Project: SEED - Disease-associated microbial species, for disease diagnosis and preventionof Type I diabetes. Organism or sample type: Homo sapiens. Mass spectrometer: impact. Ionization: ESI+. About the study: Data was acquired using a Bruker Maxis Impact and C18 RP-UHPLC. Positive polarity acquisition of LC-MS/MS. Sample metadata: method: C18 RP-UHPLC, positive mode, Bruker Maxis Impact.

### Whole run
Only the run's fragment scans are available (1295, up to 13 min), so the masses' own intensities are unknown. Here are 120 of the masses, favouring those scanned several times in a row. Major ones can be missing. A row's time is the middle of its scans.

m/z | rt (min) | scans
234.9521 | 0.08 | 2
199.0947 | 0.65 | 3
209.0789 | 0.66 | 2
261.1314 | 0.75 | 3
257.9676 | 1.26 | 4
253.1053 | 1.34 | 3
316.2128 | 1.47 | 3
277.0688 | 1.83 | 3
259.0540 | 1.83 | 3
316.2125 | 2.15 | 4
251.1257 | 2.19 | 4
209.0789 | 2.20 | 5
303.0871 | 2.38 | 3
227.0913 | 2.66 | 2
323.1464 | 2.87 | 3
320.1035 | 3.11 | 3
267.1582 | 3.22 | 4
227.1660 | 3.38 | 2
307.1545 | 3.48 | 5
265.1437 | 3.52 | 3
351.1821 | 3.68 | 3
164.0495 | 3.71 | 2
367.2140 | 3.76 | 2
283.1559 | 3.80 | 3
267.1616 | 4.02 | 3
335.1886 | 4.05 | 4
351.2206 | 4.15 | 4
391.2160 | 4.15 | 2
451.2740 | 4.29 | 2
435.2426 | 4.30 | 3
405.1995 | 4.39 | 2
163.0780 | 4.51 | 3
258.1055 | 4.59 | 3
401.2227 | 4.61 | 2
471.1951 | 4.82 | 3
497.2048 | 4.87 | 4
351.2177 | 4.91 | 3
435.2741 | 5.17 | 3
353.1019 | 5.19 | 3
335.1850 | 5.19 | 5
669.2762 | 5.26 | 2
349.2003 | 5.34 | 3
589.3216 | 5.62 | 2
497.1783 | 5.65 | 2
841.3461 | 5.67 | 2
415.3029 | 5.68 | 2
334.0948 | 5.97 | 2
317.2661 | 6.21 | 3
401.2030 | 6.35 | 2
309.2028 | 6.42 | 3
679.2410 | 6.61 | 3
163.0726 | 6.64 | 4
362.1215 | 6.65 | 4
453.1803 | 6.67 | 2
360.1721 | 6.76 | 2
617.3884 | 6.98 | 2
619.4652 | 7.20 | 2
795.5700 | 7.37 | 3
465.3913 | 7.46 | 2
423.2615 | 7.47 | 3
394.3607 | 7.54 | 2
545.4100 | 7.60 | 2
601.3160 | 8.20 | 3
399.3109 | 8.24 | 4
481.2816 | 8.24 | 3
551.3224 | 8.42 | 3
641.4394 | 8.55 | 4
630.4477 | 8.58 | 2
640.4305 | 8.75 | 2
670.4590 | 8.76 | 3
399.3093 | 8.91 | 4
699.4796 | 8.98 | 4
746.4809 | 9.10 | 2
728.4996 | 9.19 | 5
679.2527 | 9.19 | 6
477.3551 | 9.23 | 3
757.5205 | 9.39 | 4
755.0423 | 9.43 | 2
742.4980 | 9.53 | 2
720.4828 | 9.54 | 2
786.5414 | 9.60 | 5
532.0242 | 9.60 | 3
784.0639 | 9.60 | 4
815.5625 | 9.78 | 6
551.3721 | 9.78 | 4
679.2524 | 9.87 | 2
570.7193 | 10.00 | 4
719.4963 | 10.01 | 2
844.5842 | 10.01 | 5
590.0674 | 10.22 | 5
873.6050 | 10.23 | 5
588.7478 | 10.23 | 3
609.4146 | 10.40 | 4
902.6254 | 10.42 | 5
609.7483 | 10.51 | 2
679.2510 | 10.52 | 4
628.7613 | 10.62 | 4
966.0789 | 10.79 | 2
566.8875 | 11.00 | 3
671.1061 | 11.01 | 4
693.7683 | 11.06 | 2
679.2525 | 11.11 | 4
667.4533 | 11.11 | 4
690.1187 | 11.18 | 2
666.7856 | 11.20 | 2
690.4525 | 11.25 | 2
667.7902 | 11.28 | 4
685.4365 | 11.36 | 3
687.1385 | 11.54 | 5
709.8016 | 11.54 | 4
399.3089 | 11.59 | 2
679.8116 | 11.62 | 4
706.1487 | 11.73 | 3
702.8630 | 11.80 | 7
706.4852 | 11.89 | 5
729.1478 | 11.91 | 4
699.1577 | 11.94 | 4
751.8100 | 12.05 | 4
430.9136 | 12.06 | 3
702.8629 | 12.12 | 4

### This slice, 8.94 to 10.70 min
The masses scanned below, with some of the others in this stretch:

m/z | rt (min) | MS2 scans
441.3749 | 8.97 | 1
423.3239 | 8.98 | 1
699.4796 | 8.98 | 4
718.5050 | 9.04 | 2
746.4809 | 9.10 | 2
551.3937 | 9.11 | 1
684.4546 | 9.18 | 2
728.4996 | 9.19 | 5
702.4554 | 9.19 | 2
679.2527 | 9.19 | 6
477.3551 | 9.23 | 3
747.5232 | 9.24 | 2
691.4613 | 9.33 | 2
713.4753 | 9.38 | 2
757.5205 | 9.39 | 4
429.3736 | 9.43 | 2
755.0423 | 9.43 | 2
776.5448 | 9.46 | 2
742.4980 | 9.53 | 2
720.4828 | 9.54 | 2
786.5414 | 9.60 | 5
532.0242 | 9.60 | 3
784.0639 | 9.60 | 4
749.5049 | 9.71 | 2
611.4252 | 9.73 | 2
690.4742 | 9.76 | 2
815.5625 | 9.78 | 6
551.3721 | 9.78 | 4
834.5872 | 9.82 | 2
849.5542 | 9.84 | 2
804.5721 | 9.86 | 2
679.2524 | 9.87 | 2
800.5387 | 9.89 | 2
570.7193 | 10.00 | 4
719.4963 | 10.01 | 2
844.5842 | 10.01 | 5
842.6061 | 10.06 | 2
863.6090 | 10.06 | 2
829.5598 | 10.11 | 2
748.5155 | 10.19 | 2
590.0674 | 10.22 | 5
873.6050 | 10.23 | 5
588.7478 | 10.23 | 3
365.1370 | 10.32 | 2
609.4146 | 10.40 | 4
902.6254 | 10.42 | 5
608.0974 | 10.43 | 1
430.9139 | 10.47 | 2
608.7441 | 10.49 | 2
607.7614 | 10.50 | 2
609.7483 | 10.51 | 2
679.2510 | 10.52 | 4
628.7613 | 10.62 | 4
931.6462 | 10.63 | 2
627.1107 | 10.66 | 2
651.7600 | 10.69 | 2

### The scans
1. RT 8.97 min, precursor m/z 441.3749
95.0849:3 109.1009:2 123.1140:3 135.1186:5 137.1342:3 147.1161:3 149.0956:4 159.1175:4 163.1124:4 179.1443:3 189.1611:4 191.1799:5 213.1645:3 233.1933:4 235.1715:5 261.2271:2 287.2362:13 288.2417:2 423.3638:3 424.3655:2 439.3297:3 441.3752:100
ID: [M+H]+ of C30H48O2; probably 11-oxo-alpha-amyrin, CC1CCC2(C)CCC3(C)C(=CC(=O)C4C5(C)CCC(O)C(C)(C)C5CCC43C)C2C1C or a near isomer. Class: Prenol lipids.
Assigned peaks:
  95.0849 = C7H11+
  109.1009 = C8H13+
  135.1186 = C10H15+
  137.1342 = C10H17+
  147.1161 = C11H15+
  149.0956 = C10H13O+
  159.1175 = C12H15+
  163.1124 = C11H15O+
  179.1443 = C12H19O+
  191.1799 = C14H23+
  213.1645 = C16H21+
  235.1715 = C15H23O2+
  287.2362 = C20H31O+
  423.3638 = C30H47O+ (H2O lost)
  441.3752 = precursor
Candidates for C30H48O2 [M+H]+, with the chance of each:
  11-oxo-alpha-amyrin, CC1CCC2(C)CCC3(C)C(=CC(=O)C4C5(C)CCC(O)C(C)(C)C5CCC43C)C2C1C 47%
  11-oxo-beta-amyrin, CC1(C)CCC2(C)CCC3(C)C(=CC(=O)C4C5(C)CCC(O)C(C)(C)C5CCC43C)C2C1 29%
  not listed 24%

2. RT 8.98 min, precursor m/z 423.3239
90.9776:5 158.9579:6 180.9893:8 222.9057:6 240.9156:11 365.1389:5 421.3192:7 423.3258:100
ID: Tentative composition C27H44NaO2+. This ion alone may not settle the call.

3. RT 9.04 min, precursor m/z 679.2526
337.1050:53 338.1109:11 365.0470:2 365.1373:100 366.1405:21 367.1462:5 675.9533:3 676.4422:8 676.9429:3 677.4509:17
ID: Tentative formulas, best first: C40H39O10+, score 0.17. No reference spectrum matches.

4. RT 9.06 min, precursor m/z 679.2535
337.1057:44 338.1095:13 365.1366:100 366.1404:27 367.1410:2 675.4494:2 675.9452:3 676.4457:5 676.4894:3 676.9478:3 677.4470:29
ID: Tentative formulas, best first: C40H39O10+, score 0.19; C33H43O15+, score 0.08. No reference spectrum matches.

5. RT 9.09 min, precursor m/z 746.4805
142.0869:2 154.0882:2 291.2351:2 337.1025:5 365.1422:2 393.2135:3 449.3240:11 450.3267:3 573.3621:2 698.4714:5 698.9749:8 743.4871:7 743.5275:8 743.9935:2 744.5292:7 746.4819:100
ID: Precursor loses CH4S to 698.4714. Small ions: 154.0882 C8H12NO2+. No formula scored well. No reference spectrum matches.

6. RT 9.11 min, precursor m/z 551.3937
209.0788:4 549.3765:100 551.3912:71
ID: Tentative composition C30H56NaO7+.

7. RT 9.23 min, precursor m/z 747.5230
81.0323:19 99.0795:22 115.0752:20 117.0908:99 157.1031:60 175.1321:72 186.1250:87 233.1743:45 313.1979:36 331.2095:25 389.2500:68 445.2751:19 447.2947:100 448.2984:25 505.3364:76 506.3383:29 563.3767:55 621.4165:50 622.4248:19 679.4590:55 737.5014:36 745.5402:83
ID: Precursor loses C5H8 to 679.4590. Tentative formulas, best first: C40H75O12+, score 0.14. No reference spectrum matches.

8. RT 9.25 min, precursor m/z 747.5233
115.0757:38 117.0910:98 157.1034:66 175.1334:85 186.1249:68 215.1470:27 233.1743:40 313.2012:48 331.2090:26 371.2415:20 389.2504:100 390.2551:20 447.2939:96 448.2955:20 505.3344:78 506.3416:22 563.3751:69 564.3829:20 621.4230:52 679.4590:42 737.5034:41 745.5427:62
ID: Precursor loses C5H8 to 679.4590. No formula scored well. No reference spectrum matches.

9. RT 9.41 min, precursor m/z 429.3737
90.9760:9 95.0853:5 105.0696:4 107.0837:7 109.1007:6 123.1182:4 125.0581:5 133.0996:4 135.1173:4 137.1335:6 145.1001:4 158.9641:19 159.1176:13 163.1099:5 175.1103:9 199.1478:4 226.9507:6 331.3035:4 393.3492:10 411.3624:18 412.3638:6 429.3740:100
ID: Likely formula C29H48O2 ([M+H]+, ion C29H49O2+).
Assigned peaks:
  95.0853 = C7H11+
  105.0696 = C8H9+
  109.1007 = C8H13+
  123.1182 = C9H15+
  125.0581 = C7H9O2+
  133.0996 = C10H13+
  135.1173 = C10H15+
  137.1335 = C10H17+
  145.1001 = C11H13+
  159.1176 = C12H15+
  175.1103 = C12H15O+
  199.1478 = C15H19+
  331.3035 = C23H39O+ (C6H10O lost)
  393.3492 = C29H45+ (2 H2O lost)
  411.3624 = C29H47O+ (H2O lost)
  429.3740 = precursor
Candidates for C29H48O2 [M+H]+, with the chance of each:
  CCC(CCC(C)C1CCC2C3C(=O)C=C4CC(O)CCC4(C)C3CCC12C)C(C)C 38%
  6alpha-hydroxystigmast-4-en-3-one, CCC(CCC(C)C1CCC2C3CC(O)C4=CC(=O)CCC4(C)C3CCC12C)C(C)C 9%
  CCC(CCC(C)C1CCC2C3C(C=O)=C4CC(O)CCC4(C)C3CCC12C)C(C)C 8%
  CC(=O)C1C=C2CC(O)CCC2(C)C2CCC3(C)C(C(C)CCCC(C)C)CCC3C12 4%
  not listed 41%

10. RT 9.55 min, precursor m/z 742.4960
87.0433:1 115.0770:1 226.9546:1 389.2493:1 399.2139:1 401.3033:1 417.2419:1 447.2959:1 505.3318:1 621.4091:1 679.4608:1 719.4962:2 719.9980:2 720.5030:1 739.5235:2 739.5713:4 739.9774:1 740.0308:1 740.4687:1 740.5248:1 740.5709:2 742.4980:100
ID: Small ions: 115.0770 C6H11O2+, 87.0433 C4H7O2+. No formula scored well. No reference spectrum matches.

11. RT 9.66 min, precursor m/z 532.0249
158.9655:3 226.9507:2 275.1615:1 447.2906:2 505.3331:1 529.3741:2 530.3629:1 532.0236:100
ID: Likely inorganic or metal-containing ion. This scan alone may not settle the call.

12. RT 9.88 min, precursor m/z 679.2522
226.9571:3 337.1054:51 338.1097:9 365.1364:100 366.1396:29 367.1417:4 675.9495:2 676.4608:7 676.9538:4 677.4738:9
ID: Tentative formulas, best first: C40H39O10+, score 0.19. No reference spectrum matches.

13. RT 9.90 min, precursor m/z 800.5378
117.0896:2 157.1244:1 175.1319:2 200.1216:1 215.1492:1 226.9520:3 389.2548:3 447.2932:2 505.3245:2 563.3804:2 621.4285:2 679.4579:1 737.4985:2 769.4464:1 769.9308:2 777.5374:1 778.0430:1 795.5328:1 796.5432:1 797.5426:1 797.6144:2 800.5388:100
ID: Small ions: 157.1244 C9H17O2+. No formula scored well. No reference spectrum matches.

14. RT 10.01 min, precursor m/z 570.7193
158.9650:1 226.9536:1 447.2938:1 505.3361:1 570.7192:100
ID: Likely inorganic or metal-containing ion. This scan alone may not settle the call.

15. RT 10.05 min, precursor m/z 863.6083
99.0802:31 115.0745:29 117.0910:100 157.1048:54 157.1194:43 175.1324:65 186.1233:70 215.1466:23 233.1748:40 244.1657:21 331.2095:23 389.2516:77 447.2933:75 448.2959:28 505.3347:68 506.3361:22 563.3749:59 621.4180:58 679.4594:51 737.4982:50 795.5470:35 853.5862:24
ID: Precursor loses C5H8 to 795.5470. No formula scored well. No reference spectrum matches.

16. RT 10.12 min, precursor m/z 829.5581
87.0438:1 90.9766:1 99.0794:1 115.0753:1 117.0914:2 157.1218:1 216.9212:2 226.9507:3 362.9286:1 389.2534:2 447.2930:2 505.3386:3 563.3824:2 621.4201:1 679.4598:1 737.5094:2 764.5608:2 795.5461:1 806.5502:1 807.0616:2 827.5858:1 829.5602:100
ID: Small ions: 87.0438 C4H7O2+. No formula scored well. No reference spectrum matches.

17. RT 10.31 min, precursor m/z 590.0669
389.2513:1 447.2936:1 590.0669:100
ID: Likely inorganic or metal-containing ion. This scan alone may not settle the call.

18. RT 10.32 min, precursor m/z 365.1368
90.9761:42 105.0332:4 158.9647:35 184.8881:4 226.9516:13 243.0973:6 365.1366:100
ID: Tentative composition C20H22NaO5+. This scan alone may not settle the call.

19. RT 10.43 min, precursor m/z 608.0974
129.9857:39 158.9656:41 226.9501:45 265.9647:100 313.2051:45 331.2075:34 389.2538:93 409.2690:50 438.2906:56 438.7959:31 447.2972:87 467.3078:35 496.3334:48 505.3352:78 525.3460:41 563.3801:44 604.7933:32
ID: Likely inorganic or metal-containing ion. This scan alone may not settle the call.

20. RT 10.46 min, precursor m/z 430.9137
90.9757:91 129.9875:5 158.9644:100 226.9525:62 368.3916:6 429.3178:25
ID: Likely salt cluster ion.

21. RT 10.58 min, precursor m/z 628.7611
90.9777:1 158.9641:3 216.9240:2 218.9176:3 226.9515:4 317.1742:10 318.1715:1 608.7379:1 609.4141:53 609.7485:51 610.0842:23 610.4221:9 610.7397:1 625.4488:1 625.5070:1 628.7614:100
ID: Likely inorganic or metal-containing ion. This scan alone may not settle the call.

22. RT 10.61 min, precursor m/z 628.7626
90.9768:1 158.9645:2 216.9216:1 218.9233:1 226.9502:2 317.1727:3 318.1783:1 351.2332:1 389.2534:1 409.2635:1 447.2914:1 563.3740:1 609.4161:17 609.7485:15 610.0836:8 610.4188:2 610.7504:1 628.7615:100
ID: Likely inorganic or metal-containing ion. This scan alone may not settle the call.

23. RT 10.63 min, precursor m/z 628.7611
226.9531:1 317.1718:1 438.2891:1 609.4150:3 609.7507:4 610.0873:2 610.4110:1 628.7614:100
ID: Likely inorganic or metal-containing ion. This scan alone may not settle the call.

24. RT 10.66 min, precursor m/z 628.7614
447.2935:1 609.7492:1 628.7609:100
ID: Likely inorganic or metal-containing ion. This scan alone may not settle the call.

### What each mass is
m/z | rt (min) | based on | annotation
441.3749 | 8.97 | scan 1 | likely 11-oxo-alpha-amyrin or an isomer, C30H48O2 [M+H]+
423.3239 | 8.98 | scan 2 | tentatively C27H44NaO2+
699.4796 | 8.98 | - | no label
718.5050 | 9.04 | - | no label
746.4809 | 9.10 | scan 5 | no label
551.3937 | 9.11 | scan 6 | tentatively C30H56NaO7+
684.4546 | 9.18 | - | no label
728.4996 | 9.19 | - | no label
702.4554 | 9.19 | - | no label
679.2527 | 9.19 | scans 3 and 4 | no label
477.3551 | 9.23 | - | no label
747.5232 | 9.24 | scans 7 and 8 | no label
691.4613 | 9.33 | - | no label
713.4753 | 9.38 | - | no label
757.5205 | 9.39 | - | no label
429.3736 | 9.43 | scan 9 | probably C29H48O2 [M+H]+
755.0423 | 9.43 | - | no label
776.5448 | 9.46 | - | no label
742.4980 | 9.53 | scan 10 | no label
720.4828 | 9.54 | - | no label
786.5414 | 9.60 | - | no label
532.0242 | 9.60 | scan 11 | probably an inorganic or metal-containing ion
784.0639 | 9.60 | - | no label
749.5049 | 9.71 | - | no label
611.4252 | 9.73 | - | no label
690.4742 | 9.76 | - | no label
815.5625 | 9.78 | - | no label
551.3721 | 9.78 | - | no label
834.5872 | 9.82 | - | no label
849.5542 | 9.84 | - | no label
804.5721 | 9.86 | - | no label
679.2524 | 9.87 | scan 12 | no label
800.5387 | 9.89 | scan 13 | no label
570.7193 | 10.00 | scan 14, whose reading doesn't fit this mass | no label
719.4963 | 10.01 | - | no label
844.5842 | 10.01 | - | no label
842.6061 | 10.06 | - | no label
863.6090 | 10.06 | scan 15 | no label
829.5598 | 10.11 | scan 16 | no label
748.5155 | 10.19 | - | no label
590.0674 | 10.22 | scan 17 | probably an inorganic or metal-containing ion
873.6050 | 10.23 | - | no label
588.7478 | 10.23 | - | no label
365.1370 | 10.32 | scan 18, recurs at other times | tentatively C20H22NaO5+ (perhaps background, or a peak's tail)
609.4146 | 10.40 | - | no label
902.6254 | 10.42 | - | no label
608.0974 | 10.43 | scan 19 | probably an inorganic or metal-containing ion
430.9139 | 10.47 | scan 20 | probably a salt cluster ion
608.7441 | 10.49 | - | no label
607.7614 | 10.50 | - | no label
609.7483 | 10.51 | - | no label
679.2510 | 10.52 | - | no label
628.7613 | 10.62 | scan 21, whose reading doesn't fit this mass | no label
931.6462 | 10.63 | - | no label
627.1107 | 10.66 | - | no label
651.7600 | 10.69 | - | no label